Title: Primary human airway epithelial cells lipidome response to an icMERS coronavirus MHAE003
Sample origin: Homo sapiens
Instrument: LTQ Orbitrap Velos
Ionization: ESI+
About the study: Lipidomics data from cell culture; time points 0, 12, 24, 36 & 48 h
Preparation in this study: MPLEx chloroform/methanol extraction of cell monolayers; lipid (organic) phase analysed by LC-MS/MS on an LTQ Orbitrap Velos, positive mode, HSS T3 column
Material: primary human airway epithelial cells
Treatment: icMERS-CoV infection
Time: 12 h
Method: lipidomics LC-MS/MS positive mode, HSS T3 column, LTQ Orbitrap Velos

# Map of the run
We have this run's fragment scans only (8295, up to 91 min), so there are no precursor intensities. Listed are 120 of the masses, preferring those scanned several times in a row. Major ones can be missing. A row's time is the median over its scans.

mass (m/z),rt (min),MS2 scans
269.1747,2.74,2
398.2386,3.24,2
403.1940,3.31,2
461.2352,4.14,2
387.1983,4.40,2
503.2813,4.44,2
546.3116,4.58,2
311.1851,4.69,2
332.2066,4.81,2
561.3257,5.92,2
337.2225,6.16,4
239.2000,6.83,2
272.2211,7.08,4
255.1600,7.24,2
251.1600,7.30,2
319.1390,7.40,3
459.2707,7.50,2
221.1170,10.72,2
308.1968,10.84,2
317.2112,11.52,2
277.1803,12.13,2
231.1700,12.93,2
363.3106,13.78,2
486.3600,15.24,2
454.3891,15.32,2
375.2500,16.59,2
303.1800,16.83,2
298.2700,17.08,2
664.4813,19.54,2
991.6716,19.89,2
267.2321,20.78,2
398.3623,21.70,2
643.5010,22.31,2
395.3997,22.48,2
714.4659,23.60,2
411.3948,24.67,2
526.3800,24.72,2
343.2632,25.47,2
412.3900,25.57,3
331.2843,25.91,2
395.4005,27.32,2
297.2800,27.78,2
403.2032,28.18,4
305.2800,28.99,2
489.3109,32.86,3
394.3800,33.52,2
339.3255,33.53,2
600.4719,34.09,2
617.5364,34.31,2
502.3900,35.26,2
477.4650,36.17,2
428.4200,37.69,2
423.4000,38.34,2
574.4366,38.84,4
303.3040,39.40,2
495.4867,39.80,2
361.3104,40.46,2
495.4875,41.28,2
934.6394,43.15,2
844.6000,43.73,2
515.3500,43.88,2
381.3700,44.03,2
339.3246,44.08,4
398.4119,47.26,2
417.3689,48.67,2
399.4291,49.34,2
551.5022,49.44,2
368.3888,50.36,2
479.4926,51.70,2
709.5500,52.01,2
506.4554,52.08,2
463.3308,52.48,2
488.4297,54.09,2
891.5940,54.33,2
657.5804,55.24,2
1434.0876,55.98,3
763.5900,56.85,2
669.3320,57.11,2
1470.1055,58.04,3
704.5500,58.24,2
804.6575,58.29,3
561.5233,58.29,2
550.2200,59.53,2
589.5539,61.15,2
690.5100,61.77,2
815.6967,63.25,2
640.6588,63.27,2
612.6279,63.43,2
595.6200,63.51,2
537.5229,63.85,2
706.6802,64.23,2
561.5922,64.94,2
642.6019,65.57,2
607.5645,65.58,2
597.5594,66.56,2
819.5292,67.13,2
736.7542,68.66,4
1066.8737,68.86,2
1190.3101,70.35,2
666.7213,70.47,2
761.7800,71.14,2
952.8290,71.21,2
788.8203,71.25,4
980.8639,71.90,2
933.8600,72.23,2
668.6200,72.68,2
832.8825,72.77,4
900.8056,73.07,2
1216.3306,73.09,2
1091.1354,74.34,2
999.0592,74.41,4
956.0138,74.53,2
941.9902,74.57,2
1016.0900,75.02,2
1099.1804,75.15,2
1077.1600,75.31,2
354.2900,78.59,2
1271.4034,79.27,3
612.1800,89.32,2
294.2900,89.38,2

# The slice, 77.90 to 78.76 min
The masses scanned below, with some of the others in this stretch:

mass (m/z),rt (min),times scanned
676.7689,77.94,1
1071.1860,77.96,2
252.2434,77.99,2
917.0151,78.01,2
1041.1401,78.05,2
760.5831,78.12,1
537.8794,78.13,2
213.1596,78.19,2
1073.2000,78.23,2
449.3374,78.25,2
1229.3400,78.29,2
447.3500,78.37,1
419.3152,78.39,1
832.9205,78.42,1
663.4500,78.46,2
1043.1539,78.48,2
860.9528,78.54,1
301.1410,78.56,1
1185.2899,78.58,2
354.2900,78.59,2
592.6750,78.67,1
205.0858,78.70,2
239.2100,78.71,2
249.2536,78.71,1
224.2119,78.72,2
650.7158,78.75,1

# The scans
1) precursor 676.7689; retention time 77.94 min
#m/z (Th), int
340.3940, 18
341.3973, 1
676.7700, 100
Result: Tentative composition C47H98N+.
Peak assignments:
676.7700 C47H98N+ (precursor)
340.3940 C23H50N+

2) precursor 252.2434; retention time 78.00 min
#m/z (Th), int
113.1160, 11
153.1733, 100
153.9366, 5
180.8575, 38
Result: Ion formula C15H30N3+; adduct and structure open. A better scan would help confirm this. Much of the strong signal is not assigned to this ion.

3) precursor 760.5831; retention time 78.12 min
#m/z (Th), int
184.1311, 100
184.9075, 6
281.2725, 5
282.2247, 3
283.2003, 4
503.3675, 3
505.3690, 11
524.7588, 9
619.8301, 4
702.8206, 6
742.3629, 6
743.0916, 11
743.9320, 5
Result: Ion formula C42H83NO8P+; adduct and structure open. A better scan would help confirm this. Much of the strong signal is not assigned to this ion.

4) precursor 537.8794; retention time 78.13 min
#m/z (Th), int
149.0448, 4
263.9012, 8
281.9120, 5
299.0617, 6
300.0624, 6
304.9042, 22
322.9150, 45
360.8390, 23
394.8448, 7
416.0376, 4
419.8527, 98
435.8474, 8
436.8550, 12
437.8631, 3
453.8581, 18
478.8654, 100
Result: Reads as inorganic or metal-containing ion.

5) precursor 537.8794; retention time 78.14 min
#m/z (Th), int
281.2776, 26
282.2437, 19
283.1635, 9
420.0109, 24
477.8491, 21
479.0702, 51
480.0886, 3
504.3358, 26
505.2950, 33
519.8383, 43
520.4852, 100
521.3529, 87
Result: Reads as inorganic or metal-containing ion. A better scan would help confirm this.

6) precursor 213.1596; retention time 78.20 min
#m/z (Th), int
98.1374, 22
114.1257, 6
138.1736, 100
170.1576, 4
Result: Ion formula C11H21N2O2+; adduct and structure open. A better scan would help confirm this. Much of the strong signal is not assigned to this ion.

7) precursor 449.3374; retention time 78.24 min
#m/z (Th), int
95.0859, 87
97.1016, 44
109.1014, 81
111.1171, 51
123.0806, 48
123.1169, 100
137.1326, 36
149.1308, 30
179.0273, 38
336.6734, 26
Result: Tentative composition C26H45N2O4+. A better scan would help confirm this.
Peak assignments:
137.1326 C10H17+
123.1169 C9H15+
123.0806 C8H11O+
111.1171 C8H15+
109.1014 C8H13+
97.1016 C7H13+
95.0859 C7H11+

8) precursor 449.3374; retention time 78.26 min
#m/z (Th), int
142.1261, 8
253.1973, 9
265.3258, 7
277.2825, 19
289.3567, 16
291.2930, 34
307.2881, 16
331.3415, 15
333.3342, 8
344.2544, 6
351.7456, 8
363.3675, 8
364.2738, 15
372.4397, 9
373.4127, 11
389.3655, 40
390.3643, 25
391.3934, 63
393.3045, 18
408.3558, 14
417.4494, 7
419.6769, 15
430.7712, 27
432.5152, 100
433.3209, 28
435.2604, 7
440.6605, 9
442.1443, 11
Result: Tentative composition C26H45N2O4+. A better scan would help confirm this. Much of the strong signal is not assigned to this ion.

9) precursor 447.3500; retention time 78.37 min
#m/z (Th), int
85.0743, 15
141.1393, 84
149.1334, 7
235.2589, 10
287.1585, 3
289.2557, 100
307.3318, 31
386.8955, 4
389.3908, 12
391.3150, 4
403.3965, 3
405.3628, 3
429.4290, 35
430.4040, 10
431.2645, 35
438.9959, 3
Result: Low-mass fragments fit 149.1334 C11H17+, 141.1393 C8H17N2+. No formula scored well. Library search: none.

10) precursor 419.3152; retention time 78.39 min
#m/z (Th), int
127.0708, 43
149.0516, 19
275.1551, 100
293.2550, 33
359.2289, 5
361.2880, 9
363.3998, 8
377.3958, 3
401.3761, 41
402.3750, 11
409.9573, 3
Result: Tentative composition C26H43O4+. A better scan would help confirm this. Much of the strong signal is not assigned to this ion.

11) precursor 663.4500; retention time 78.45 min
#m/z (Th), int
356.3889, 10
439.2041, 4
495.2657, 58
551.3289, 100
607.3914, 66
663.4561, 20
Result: Tentatively Tris(2,4-di-tert-butylphenyl)phosphate, CC(C)(C)c1ccc(OP(=O)(Oc2ccc(C(C)(C)C)cc2C(C)(C)C)Oc2ccc(C(C)(C)C)cc2C(C)(C)C)c(C(C)(C)C)c1 (C42H63O4P, [M+H]+).
Peak assignments:
663.4561 C42H64O4P+ (precursor)
607.3914 C38H56O4P+
551.3289 C34H48O4P+
495.2657 C30H40O4P+
Chance of each structure for C42H63O4P [M+H]+:
Tris(2,4-di-tert-butylphenyl)phosphate, CC(C)(C)c1ccc(OP(=O)(Oc2ccc(C(C)(C)C)cc2C(C)(C)C)Oc2ccc(C(C)(C)C)cc2C(C)(C)C)c(C(C)(C)C)c1, p=0.65
other, p=0.35

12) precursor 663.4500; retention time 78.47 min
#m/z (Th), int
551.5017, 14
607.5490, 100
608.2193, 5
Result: Ion formula C42H64O4P+; adduct and structure open. A better scan would help confirm this. Much of the strong signal is not assigned to this ion.

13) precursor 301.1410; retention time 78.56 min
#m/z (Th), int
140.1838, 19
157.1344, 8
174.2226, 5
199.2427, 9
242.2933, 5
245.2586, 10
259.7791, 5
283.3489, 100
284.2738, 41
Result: Tentative composition C16H22NaO4+. This ion alone may not settle the call.

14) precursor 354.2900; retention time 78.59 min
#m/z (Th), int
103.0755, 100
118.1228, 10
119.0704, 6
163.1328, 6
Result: Low-mass fragments fit 119.0704 C5H11O3+, 118.1228 C6H16NO+. No formula scored well. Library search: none.

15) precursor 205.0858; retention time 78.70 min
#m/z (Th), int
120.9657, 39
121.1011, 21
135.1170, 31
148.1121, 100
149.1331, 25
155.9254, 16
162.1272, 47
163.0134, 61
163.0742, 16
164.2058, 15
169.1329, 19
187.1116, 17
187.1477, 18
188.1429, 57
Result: Tentative composition C12H13O3+. A better scan would help confirm this.

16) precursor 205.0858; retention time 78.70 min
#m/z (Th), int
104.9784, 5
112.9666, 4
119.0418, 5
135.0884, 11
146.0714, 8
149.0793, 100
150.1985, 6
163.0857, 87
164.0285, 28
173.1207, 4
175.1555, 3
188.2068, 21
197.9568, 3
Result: Tentative composition C12H13O3+. A better scan would help confirm this. Much of the strong signal is not assigned to this ion.

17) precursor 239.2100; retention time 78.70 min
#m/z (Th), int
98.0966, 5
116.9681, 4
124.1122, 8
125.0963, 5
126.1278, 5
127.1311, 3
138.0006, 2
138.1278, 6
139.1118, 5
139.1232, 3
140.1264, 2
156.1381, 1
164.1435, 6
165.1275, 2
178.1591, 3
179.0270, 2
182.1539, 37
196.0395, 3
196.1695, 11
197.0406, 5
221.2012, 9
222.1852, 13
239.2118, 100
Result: Ion C14H27N2O+, likely [M+H]+ of C14H26N2O; structure open.
Peak assignments:
239.2118 C14H27N2O+ (precursor)
222.1852 C14H24NO+
221.2012 C14H25N2+
196.1695 C12H22NO+
182.1539 C11H20NO+
178.1591 C12H20N+
165.1275 C11H17O+
164.1435 C11H18N+
139.1232 C8H15N2+
139.1118 C9H15O+
138.1278 C9H16N+
126.1278 C8H16N+
125.0963 C8H13O+
124.1122 C8H14N+
98.0966 C6H12N+

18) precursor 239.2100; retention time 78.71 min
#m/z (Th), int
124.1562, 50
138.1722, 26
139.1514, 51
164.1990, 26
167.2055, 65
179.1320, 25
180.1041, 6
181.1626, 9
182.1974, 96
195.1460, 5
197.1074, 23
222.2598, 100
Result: Ion formula C14H27N2O+; adduct and structure open. A better scan would help confirm this. Much of the strong signal is not assigned to this ion.

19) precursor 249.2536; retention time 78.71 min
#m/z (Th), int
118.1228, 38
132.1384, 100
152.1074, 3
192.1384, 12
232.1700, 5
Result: Low-mass fragments fit 132.1384 C7H18NO+, 118.1228 C6H16NO+. No formula scored well. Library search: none.

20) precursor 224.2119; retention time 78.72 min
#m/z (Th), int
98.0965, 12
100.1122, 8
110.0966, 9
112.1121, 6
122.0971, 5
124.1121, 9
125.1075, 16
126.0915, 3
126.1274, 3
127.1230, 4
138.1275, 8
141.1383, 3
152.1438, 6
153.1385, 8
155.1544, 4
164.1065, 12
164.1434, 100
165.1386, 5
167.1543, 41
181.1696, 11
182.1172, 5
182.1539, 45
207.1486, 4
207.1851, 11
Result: Ion C13H26N3+, likely [M+H]+ of C13H25N3; structure open.
Peak assignments:
207.1851 C13H23N2+
181.1696 C11H21N2+
167.1543 C10H19N2+
165.1386 C10H17N2+
164.1434 C11H18N+
155.1544 C9H19N2+
153.1385 C9H17N2+
152.1438 C10H18N+
138.1275 C9H16N+
127.1230 C7H15N2+
125.1075 C7H13N2+
124.1121 C8H14N+
122.0971 C8H12N+
112.1121 C7H14N+
110.0966 C7H12N+
100.1122 C6H14N+
98.0965 C6H12N+
Chance of each structure for C13H25N3 [M+H]+:
CC(C)C1N2CC3(C)CN1CC(C)(C2)C3N, p=0.11
other, p=0.89

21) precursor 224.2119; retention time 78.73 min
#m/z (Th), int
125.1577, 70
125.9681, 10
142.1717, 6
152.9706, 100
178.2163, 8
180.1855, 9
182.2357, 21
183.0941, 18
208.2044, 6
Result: Ion formula C13H26N3+; adduct and structure open. A better scan would help confirm this. Much of the strong signal is not assigned to this ion.

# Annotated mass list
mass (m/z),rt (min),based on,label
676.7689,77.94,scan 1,tentatively C47H98N+
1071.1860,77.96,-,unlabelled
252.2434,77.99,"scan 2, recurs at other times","probably C15H30N3+ (the spectrum may be mixed) (perhaps background, or a peak's tail)"
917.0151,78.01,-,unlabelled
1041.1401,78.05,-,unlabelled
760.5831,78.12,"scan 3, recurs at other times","probably C42H83NO8P+ (the spectrum may be mixed) (perhaps background, or a peak's tail)"
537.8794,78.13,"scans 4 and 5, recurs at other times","probably an inorganic or metal-containing ion (perhaps background, or a peak's tail)"
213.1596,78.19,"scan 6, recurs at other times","probably C11H21N2O2+ (the spectrum may be mixed) (perhaps background, or a peak's tail)"
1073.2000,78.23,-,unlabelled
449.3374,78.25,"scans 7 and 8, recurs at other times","tentatively C26H45N2O4+ (perhaps background, or a peak's tail)"
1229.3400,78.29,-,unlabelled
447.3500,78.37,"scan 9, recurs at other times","unlabelled (perhaps background, or a peak's tail)"
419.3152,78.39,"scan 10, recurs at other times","tentatively C26H43O4+ (the spectrum may be mixed) (perhaps background, or a peak's tail)"
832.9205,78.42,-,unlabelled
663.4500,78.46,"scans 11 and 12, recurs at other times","tentatively Tris(2,4-di-tert-butylphenyl)phosphate, C42H63O4P [M+H]+, usually a lab contaminant (perhaps background, or a peak's tail)"
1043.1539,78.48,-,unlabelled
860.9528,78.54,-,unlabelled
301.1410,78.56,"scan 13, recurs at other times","tentatively C16H22NaO4+ (perhaps background, or a peak's tail)"
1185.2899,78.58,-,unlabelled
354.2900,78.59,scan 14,unlabelled
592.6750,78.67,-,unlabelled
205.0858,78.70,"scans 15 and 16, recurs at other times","tentatively C12H13O3+ (perhaps background, or a peak's tail)"
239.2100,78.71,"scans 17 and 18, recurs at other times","probably C14H26N2O [M+H]+ (perhaps background, or a peak's tail)"
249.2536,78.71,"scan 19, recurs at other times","unlabelled (perhaps background, or a peak's tail)"
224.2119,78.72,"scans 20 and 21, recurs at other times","probably C13H25N3 [M+H]+ (perhaps background, or a peak's tail)"
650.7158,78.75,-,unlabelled